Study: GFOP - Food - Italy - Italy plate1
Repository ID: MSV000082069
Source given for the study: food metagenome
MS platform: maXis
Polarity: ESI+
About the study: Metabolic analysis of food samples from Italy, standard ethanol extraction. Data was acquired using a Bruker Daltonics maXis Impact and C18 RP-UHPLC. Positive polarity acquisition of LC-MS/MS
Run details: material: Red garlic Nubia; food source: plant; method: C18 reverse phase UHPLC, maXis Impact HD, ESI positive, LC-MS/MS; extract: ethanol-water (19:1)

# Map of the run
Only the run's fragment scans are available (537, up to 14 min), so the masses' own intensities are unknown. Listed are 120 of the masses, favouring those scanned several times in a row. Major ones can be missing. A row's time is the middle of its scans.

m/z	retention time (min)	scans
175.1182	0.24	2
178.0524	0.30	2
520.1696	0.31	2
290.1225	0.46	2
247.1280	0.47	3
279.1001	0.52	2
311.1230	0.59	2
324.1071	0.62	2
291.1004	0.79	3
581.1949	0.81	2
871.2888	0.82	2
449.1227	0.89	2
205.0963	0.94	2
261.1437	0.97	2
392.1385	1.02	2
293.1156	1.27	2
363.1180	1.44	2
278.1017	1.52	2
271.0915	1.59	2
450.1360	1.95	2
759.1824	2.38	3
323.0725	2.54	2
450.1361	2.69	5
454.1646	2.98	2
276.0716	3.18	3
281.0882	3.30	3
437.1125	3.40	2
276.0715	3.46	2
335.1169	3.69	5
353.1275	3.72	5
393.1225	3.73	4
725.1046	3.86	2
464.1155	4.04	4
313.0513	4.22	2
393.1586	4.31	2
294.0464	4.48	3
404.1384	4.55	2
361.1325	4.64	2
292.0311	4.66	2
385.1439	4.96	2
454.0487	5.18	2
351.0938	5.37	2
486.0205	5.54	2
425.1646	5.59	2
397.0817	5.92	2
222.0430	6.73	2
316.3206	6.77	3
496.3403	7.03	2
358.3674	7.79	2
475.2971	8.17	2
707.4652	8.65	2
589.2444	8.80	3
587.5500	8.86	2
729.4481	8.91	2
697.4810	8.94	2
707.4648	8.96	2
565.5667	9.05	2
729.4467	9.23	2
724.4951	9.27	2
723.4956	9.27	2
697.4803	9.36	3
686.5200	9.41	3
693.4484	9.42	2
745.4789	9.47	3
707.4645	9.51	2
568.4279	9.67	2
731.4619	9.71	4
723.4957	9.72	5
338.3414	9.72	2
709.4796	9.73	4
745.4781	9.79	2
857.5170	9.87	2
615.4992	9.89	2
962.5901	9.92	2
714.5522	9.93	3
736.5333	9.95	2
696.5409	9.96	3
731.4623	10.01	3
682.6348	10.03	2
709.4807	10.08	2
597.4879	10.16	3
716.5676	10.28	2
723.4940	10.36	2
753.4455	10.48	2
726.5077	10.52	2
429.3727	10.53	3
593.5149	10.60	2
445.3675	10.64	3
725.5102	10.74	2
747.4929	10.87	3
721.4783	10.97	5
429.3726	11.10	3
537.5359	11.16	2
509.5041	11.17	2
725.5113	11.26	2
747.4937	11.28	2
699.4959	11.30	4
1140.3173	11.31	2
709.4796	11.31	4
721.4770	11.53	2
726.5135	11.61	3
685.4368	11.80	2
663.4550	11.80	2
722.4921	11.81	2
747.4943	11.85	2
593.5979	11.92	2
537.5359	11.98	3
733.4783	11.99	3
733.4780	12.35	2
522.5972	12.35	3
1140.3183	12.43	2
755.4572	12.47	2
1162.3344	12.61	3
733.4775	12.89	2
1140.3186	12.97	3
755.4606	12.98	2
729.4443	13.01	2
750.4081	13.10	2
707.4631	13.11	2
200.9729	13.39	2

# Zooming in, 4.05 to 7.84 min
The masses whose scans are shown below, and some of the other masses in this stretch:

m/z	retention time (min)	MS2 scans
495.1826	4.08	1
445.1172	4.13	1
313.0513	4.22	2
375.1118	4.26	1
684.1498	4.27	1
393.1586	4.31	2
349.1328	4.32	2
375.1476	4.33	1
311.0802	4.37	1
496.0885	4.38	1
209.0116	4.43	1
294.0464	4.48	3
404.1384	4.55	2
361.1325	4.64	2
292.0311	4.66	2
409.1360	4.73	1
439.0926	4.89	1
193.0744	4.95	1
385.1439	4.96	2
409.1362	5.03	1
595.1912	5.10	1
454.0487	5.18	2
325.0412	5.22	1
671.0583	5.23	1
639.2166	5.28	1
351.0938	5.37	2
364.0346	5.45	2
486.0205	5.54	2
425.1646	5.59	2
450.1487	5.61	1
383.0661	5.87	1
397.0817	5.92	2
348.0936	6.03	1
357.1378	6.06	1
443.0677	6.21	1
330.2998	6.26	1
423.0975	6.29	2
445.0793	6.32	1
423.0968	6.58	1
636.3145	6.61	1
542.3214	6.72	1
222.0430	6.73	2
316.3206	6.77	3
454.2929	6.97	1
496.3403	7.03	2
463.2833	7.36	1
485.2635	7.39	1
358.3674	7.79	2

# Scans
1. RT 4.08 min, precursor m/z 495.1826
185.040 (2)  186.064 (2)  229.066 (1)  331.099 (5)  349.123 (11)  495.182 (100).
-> Tentatively Eugenol rutinoside, C=CCc1ccc(OC2OC(COC3OC(C)C(O)C(O)C3O)C(O)C(O)C2O)c(OC)c1 or a related isomer (C22H32O11, [M+Na]+). Estimated probability 0.51.
Chance of each structure for C22H32O11 [M+Na]+:
- 0.17 Eugenol rutinoside, C=CCc1ccc(OC2OC(COC3OC(C)C(O)C(O)C3O)C(O)C(O)C2O)c(OC)c1
- 0.83 not listed
Annotated peaks:
- 495.182 C22H32NaO11+ precursor
- 349.123 C16H22NaO7+
- 186.064 C10H11NaO2+•
- 185.040 C6H10NaO5+

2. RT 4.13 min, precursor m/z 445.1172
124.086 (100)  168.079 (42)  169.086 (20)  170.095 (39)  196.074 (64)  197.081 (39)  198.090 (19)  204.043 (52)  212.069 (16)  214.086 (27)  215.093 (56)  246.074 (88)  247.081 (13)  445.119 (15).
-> Low-mass fragments fit 170.095 C12H12N+, 124.086 C6H10N3+.

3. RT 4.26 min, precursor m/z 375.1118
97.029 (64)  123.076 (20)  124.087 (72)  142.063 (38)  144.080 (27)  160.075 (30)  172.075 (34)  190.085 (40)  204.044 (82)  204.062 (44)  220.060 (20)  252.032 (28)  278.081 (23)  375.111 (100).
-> Candidate ion formulas, none certain: C17H19N4O4S+, score 0.53. If right, neutral C17H18N4O4S, [M+H]+. If C17H19N4O4S+: fragments: 252.032 C11H10NO4S+, 220.060 C11H10NO4+, 190.085 C11H12NO2+, 172.075 C11H10NO+, 160.075 C10H10NO+, 144.080 C10H10N+, 124.087 C6H10N3+, 123.076 C3H11N2O3+, 97.029 C5H5O2+.

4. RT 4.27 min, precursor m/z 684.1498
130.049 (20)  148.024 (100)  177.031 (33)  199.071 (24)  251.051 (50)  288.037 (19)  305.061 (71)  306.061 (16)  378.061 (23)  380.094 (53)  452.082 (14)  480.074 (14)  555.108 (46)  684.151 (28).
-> Losses from the precursor: C5H7NO3 to 555.108. Low-mass fragments fit 130.049 C5H8NO3+.

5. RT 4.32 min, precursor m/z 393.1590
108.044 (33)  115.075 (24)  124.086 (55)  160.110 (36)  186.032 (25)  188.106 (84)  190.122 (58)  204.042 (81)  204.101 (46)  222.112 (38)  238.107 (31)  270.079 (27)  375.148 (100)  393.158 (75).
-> Losses from the precursor: H2O to 375.148. Low-mass fragments fit 124.086 C6H10N3+, 115.075 C6H11O2+. Candidate ion formulas, none certain: C18H25N4O4S+, score 0.30.

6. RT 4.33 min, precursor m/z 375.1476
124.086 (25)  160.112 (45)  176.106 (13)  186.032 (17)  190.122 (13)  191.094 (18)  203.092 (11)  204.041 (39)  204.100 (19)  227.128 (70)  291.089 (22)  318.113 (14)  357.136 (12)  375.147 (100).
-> Losses from the precursor: H2O to 357.136. Candidate ion formulas, none certain: C18H23N4O3S+, score 0.57. If right, neutral C18H22N4O3S, [M+H]+. If C18H23N4O3S+: peaks explained: 357.136 C18H21N4O2S+, 318.113 C17H20NO3S+, 291.089 C13H15N4O2S+, 227.128 C13H15N4+, 204.100 C12H14NO2+, 203.092 C10H11N4O+, 190.122 C12H16NO+, 176.106 C11H14NO+, 160.112 C11H14N+, 124.086 C6H10N3+.

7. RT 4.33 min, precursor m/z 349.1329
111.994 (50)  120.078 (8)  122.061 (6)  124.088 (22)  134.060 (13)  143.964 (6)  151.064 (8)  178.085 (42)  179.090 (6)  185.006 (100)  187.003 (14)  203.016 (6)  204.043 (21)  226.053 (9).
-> Best ion formula, uncertain: C16H21N4O3S+. This scan alone may not settle the call.

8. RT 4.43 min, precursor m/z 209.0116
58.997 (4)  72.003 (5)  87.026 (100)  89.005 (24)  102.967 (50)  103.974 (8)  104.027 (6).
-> Best ion formula, uncertain: C7H13OS3+. Estimated probability 0.67.
Chance of each structure for C7H12OS3 [M+H]+:
- 0.48 1-methylsulfinyl-3-(prop-2-enyldisulfanyl)prop-1-ene, C=CCSSCC=C[S+](C)[O-]
- 0.52 not listed
Annotated peaks:
- 102.967 C3H3S2+
- 89.005 C3H5OS+
- 87.026 C4H7S+

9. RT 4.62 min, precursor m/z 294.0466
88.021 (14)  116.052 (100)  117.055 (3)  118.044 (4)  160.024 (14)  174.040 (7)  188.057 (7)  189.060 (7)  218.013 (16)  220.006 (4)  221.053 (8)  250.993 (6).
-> Unassigned.

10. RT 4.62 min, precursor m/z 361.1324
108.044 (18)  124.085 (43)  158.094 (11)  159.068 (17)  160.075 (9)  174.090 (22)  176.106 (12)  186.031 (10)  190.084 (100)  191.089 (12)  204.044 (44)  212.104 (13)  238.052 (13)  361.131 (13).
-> Ion C17H21N4O3S+, likely [M+H]+ of C17H20N4O3S; structure open. This scan alone may not settle the call. Estimated probability 0.81.
Chance of each structure for C17H20N4O3S [M+H]+:
- 0.12 Cc1cc(C)nc(NS(=O)(=O)c2ccc3c(c2)C(C)(C)CC(=O)N3)n1 (in silico)
- 0.03 CC(=O)C=C(C)Nc1ccc(S(=O)(=O)Nc2nc(C)cc(C)n2)cc1
- 0.85 not listed
Annotated peaks:
- 361.131 C17H21N4O3S+ precursor
- 238.052 C11H12NO3S+
- 212.104 C12H12N4+•
- 190.084 C11H12NO2+
- 176.106 C11H14NO+
- 174.090 C11H12NO+
- 160.075 C10H10NO+
- 159.068 C5H11N4S+
- 124.085 C6H10N3+
- 108.044 C6H6NO+

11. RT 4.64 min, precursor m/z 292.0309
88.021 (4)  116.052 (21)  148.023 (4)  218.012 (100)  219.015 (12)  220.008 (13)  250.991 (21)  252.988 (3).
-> No annotation.

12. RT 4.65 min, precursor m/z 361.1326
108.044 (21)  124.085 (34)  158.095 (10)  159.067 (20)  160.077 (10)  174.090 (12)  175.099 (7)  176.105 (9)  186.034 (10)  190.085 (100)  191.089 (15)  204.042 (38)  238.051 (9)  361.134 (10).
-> Ion C17H21N4O3S+, likely [M+H]+ of C17H20N4O3S; structure open. This scan alone may not settle the call. Estimated probability 0.84.
Chance of each structure for C17H20N4O3S [M+H]+:
- 0.12 Cc1cc(C)nc(NS(=O)(=O)c2ccc3c(c2)C(C)(C)CC(=O)N3)n1 (in silico)
- 0.03 CC(=O)C=C(C)Nc1ccc(S(=O)(=O)Nc2nc(C)cc(C)n2)cc1
- 0.85 not listed
Annotated peaks:
- 361.134 C17H21N4O3S+ precursor
- 238.051 C11H12NO3S+
- 204.042 C6H10N3O3S+
- 190.085 C11H12NO2+
- 174.090 C11H12NO+
- 159.067 C10H9NO+•
- 158.095 C11H12N+
- 108.044 C6H6NO+

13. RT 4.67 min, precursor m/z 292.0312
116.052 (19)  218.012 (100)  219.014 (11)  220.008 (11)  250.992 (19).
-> Unknown.

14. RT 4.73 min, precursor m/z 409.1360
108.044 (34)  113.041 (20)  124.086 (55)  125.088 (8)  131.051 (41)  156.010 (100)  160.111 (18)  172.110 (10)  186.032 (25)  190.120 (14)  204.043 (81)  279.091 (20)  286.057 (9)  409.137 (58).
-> Low-mass fragments fit 160.111 C11H14N+, 124.086 C6H10N3+.

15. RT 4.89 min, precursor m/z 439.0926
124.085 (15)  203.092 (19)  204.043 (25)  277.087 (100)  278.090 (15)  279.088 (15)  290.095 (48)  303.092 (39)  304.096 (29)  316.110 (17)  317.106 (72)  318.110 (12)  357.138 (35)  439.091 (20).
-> Candidate ion formulas, none certain: C20H20N2NaO6S+, score 0.20.

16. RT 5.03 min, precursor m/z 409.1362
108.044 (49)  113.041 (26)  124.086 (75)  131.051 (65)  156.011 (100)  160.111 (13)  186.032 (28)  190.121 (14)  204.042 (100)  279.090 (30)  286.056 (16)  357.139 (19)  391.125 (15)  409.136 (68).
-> Losses from the precursor: H2O to 391.125. Low-mass fragments fit 160.111 C11H14N+. Candidate ion formulas, none certain: C14H25N4O8S+, score 0.08.

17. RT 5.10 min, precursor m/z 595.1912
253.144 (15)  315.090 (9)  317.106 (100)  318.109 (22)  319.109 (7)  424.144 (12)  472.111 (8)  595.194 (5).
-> Candidate ion formulas, none certain: C30H31N2O11+, score 0.08.

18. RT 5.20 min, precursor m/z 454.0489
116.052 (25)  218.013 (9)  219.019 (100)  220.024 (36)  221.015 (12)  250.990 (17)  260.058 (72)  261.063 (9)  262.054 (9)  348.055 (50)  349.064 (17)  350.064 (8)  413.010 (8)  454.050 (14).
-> Candidate ion formulas, none certain: C14H21N3O8PS2+, score 0.09.

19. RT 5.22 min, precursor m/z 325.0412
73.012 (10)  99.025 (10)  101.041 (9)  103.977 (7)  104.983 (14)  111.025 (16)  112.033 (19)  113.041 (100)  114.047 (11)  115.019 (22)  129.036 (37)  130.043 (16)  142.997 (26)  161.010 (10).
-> Low-mass fragments fit 142.997 C5H3O5+. Candidate ion formulas, none certain: C12H13N4O3S2+, score 0.48.

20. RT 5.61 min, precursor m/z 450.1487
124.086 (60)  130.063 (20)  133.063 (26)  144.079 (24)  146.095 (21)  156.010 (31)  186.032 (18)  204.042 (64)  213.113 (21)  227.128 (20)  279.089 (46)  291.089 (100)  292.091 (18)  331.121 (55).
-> Low-mass fragments fit 124.086 C6H10N3+.

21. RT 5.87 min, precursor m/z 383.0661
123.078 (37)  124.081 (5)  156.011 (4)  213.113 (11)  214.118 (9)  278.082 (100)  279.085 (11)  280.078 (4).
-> Candidate ion formulas, none certain: C14H17N4O5P2+, score 0.11.

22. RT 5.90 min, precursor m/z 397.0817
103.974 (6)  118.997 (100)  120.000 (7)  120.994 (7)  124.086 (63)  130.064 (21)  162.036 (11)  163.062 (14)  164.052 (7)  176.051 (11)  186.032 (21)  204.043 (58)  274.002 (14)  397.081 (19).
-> Low-mass fragments fit 130.064 C9H8N+, 124.086 C6H10N3+. Possible markers: 130.064 (indole methylene). Candidate ion formulas, none certain: C15H17N4O7S+, score 0.10.

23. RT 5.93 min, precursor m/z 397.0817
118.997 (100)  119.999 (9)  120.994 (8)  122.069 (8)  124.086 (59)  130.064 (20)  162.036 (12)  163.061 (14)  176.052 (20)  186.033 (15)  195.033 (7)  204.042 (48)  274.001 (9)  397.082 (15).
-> Low-mass fragments fit 130.064 C9H8N+, 124.086 C6H10N3+. Possible markers: 130.064 (indole methylene).

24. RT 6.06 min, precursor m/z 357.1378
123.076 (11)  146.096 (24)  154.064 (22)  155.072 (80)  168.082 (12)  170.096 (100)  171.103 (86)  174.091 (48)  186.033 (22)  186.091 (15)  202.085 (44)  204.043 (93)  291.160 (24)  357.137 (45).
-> Best ion formula, uncertain: C18H21N4O2S+. Estimated probability 0.50.
Annotated peaks:
- 357.137 C18H21N4O2S+ precursor
- 291.160 C18H19N4+ (H2O2S lost)
- 202.085 C12H12NO2+
- 186.091 C12H12NO+
- 174.091 C11H12NO+
- 171.103 C12H13N+•
- 170.096 C12H12N+
- 155.072 C11H9N+•
- 146.096 C10H12N+

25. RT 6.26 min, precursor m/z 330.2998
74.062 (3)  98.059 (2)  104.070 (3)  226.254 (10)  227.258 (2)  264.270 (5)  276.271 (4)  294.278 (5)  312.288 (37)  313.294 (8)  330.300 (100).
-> Ion formula C19H40NO3+; adduct and structure open. Estimated probability 0.95.
Chance of each structure for C19H39NO3 [M+H]+:
- 0.05 Penaresidin B, CC(C)CC(O)CCCCCCCCCCC1NC(CO)C1O
- 0.05 Penaresidin A, CCC(C)C(O)CCCCCCCCCCC1NC(CO)C1O
- 0.90 not listed
Annotated peaks:
- 330.300 C19H40NO3+ precursor
- 312.288 C19H38NO2+ (H2O lost)
- 294.278 C19H36NO+ (2 H2O lost)
- 104.070 C4H10NO2+
- 98.059 C5H8NO+

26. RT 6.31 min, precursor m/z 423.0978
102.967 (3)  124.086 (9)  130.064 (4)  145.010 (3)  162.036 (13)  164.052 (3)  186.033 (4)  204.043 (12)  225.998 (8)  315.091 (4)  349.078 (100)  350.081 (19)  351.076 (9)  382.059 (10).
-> Low-mass fragments fit 124.086 C6H10N3+. Candidate ion formulas, none certain: C20H20N2NaO5S+, score 0.11.

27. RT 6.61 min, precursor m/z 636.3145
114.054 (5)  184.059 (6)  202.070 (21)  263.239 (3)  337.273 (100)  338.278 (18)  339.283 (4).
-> Candidate ion formulas, none certain: C36H46NO9+, score 0.27.

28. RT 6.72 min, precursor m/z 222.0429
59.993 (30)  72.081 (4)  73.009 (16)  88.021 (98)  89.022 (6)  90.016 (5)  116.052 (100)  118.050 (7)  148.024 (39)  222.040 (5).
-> Candidate ion formulas, none certain: C7H12NO5S+, score 0.82. If right, neutral C7H11NO5S, [M+H]+. If C7H12NO5S+: assigned product ions: 148.024 C4H6NO5+, 118.050 C4H8NO3+, 116.052 C5H10NS+, 88.021 C3H6NS+, 73.009 C3H5S+, 72.081 C4H10N+.

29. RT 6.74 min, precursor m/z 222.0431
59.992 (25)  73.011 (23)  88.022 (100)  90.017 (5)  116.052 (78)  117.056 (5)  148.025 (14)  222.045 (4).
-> Candidate ion formulas, none certain: C7H12NO5S+, score 0.53. If right, neutral C7H11NO5S, [M+H]+. If C7H12NO5S+: assigned product ions: 116.052 C5H10NS+, 90.017 C2H4NO3+, 88.022 C3H6NS+, 73.011 C3H5S+.

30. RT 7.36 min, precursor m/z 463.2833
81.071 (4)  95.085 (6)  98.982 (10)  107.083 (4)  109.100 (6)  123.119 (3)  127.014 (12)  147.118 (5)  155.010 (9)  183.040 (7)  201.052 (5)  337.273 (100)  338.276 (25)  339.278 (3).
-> Tentatively CCCCCC=CCC=CCCCCCCCC(=O)OCC(O)COP(=O)(O)OCC or a related isomer (C23H43O7P, [M+H]+). Estimated probability 0.53. Likely class: Glycerophospholipids.
Chance of each structure for C23H43O7P [M+H]+:
- 0.41 CCCCCC=CCC=CCCCCCCCC(=O)OCC(O)COP(=O)(O)OCC
- 0.05 CCCCCC=CCC=CCCCCCCCC(=O)OC(CO)COP(=O)(O)OCC (in silico)
- 0.54 not listed
Annotated peaks:
- 337.273 C21H37O3+
- 201.052 C5H14O6P+
- 183.040 C5H12O5P+
- 155.010 C3H8O5P+
- 109.100 C8H13+
- 95.085 C7H11+

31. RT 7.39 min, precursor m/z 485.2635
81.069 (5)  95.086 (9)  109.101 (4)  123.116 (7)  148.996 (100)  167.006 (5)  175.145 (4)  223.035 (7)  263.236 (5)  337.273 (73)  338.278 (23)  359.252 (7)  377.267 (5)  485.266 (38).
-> Comes out with scan 30, and the two masses fit one molecule, C23H43O7P, as [M+H]+ there and [M+Na]+ here. Tentatively CCCCCC=CCC=CCCCCCCCC(=O)OCC(O)COP(=O)(O)OCC or a related isomer (C23H43O7P, [M+Na]+). Estimated probability 0.52.
Chance of each structure for C23H43O7P [M+Na]+:
- 0.35 CCCCCC=CCC=CCCCCCCCC(=O)OCC(O)COP(=O)(O)OCC
- 0.07 CCCCCC=CCC=CCCCCCCCC(=O)OCC(O)COP(=O)(OC)OC (in silico)
- 0.58 not listed
Annotated peaks:
- 485.266 C23H43NaO7P+ precursor
- 377.267 C23H37O4+
- 359.252 C21H36NaO3+
- 337.273 C21H37O3+
- 263.236 C18H31O+
- 148.996 C2H7NaO4P+
- 123.116 C9H15+
- 109.101 C8H13+
- 95.086 C7H11+
- 81.069 C6H9+

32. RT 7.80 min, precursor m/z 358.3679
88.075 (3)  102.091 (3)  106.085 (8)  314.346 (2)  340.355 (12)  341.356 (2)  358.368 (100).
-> Ion formula C22H48NO2+; adduct and structure open. Estimated probability 1.00.
Annotated peaks:
- 358.368 C22H48NO2+ precursor
- 340.355 C22H46NO+ (H2O lost)

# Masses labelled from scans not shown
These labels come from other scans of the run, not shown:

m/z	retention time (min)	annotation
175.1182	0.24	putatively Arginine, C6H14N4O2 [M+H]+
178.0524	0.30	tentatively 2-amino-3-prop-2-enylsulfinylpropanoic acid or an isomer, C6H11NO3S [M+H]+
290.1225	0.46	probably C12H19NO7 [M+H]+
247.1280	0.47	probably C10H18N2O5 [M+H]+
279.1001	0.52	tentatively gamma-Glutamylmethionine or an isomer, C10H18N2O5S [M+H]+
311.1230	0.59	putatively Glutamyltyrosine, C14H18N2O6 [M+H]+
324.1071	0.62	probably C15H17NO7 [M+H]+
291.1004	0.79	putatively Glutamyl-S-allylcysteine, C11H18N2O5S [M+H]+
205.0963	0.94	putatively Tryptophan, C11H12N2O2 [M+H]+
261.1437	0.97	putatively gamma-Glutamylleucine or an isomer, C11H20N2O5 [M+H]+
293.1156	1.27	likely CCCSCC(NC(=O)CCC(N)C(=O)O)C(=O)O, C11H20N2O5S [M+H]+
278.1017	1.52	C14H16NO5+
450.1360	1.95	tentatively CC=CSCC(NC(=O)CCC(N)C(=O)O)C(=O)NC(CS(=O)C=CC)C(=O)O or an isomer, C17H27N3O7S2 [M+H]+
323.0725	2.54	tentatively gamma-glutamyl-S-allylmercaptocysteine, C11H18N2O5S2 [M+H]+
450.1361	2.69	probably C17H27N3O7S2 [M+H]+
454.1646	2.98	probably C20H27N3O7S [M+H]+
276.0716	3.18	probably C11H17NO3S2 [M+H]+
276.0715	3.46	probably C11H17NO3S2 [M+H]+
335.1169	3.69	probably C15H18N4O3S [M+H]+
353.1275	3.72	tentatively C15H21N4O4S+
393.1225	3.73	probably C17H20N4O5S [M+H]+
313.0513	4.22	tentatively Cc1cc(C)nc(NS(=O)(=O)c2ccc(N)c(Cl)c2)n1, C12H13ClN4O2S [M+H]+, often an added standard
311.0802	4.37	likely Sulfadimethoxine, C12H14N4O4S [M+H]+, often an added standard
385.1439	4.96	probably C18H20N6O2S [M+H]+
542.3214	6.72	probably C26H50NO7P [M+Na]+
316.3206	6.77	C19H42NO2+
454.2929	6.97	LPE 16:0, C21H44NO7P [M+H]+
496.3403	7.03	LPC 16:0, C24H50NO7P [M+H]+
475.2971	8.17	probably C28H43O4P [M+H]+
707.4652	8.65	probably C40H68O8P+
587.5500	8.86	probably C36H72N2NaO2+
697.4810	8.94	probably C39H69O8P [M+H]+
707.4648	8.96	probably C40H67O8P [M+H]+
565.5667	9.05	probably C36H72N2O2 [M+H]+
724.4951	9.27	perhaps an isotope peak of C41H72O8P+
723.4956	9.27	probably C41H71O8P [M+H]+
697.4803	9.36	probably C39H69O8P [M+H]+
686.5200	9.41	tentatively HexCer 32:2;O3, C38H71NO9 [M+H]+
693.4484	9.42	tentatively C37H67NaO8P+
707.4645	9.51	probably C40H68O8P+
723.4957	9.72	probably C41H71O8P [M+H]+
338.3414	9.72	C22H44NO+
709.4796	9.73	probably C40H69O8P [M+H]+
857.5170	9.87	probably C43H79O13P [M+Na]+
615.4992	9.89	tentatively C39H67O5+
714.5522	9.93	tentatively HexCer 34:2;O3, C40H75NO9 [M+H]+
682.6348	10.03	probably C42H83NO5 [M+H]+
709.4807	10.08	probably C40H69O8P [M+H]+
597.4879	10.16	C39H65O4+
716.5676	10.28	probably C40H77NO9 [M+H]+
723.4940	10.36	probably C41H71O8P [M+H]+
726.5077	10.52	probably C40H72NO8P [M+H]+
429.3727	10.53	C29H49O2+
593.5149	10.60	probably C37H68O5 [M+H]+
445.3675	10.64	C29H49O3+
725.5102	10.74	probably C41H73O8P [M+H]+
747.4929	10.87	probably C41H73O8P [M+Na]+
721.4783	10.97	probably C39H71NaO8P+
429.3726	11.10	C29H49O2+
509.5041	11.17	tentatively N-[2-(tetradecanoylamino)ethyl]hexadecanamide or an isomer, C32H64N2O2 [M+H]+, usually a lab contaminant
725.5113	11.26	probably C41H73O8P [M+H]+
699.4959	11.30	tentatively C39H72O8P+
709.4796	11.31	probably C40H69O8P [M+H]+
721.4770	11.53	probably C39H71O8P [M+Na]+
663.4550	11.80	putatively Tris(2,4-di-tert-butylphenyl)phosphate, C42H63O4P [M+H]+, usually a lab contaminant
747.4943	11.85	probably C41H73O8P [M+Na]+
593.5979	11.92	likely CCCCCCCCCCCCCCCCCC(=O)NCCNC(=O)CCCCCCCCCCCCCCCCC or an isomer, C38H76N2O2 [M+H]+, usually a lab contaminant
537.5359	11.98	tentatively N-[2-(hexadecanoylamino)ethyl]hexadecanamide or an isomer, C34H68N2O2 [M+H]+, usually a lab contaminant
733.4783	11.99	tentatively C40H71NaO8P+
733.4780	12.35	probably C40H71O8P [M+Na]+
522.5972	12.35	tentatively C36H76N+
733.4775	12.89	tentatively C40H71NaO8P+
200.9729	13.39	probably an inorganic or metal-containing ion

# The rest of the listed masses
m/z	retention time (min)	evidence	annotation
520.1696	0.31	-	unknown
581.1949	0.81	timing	probably [2M+H]+ of the molecule that gives 291.1004 (putatively Glutamyl-S-allylcysteine)
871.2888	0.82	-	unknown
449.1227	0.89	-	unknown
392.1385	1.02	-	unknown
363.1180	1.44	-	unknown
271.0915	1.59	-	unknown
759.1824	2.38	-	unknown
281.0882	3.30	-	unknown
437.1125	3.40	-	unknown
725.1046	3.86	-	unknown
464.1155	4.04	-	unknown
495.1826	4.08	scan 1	tentatively Eugenol rutinoside or an isomer, C22H32O11 [M+Na]+
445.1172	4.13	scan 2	unknown
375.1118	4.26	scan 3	unknown
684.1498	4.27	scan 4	unknown
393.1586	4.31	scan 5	unknown
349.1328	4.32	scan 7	tentatively C16H21N4O3S+
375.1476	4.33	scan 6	unknown
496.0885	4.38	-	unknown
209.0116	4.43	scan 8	tentatively C7H13OS3+
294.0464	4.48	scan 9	unknown
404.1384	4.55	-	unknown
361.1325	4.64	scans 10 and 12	probably C17H20N4O3S [M+H]+
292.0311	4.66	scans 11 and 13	unknown
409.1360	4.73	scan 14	unknown
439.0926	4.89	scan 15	unknown
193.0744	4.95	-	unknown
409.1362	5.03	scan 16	unknown
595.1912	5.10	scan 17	unknown
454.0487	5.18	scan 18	unknown
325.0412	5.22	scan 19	unknown
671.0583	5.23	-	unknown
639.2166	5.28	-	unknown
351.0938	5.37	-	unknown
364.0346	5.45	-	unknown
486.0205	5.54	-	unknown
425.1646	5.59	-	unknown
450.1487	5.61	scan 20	unknown
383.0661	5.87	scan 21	unknown
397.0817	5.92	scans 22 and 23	unknown
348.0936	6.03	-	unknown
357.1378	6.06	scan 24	tentatively C18H21N4O2S+
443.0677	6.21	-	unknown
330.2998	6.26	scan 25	C19H40NO3+
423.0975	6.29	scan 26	unknown
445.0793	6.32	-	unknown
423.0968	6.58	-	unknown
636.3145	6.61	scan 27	unknown
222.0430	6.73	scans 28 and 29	unknown
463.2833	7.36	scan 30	tentatively CCCCCC=CCC=CCCCCCCCC(=O)OCC(O)COP(=O)(O)OCC or an isomer, C23H43O7P [M+H]+
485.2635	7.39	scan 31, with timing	probably [M+Na]+ of the molecule that gives 463.2833 (tentatively CCCCCC=CCC=CCCCCCCCC(=O)OCC(O)COP(=O)(O)OCC or an isomer)
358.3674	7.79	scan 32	C22H48NO2+
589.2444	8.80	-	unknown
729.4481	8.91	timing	probably [M+Na]+ of the molecule that gives 707.4648 (C40H67O8P)
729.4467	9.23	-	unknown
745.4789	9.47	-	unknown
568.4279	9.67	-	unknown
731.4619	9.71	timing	probably [M+Na]+ of the molecule that gives 709.4796 (C40H69O8P)
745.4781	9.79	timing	probably [M+Na]+ of the molecule that gives 723.4957 (C41H71O8P)
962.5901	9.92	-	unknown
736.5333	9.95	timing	probably [M+Na]+ of the molecule that gives 714.5522 (tentatively HexCer 34:2;O3)
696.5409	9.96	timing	probably [M+H-H2O]+ of the molecule that gives 714.5522 (tentatively HexCer 34:2;O3)
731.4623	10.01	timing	probably [M+Na]+ of the molecule that gives 709.4807 (C40H69O8P)
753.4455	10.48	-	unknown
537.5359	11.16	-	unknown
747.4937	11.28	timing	probably [M+Na]+ of the molecule that gives 725.5113 (C41H73O8P)
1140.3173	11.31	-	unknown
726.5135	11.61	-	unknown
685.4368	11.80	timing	probably [M+Na]+ of the molecule that gives 663.4550 (putatively Tris(2,4-di-tert-butylphenyl)phosphate), usually a lab contaminant
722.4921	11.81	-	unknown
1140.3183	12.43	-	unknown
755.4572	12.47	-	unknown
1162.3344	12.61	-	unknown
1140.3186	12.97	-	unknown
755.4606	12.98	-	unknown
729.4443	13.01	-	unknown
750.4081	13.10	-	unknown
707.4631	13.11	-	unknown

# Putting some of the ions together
- At 0.79 min, 2 masses probably come from one molecule, putatively Glutamyl-S-allylcysteine (C11H18N2O5S): 291.1004 [M+H]+ and 581.1949 [2M+H]+.
- At 7.36 min, 2 masses probably come from one molecule, tentatively CCCCCC=CCC=CCCCCCCCC(=O)OCC(O)COP(=O)(O)OCC or an isomer (C23H43O7P): 463.2833 [M+H]+ and 485.2635 [M+Na]+.
- At 8.96 min, 2 masses probably come from one molecule, C40H67O8P: 707.4648 [M+H]+ and 729.4481 [M+Na]+.
- At 9.72 min, 2 masses probably come from one molecule, C41H71O8P: 723.4957 [M+H]+ and 745.4781 [M+Na]+.
- At 9.73 min, 2 masses probably come from one molecule, C40H69O8P: 709.4796 [M+H]+ and 731.4619 [M+Na]+.
- At 9.93 min, 3 masses probably come from one molecule, tentatively HexCer 34:2;O3 (C40H75NO9): 714.5522 [M+H]+, 736.5333 [M+Na]+ and 696.5409 [M+H-H2O]+.
- At 10.08 min, 2 masses probably come from one molecule, C40H69O8P: 709.4807 [M+H]+ and 731.4623 [M+Na]+.
- At 11.26 min, 2 masses probably come from one molecule, C41H73O8P: 725.5113 [M+H]+ and 747.4937 [M+Na]+.
- At 11.80 min, 2 masses probably come from one molecule, putatively Tris(2,4-di-tert-butylphenyl)phosphate (C42H63O4P), usually a lab contaminant: 663.4550 [M+H]+ and 685.4368 [M+Na]+.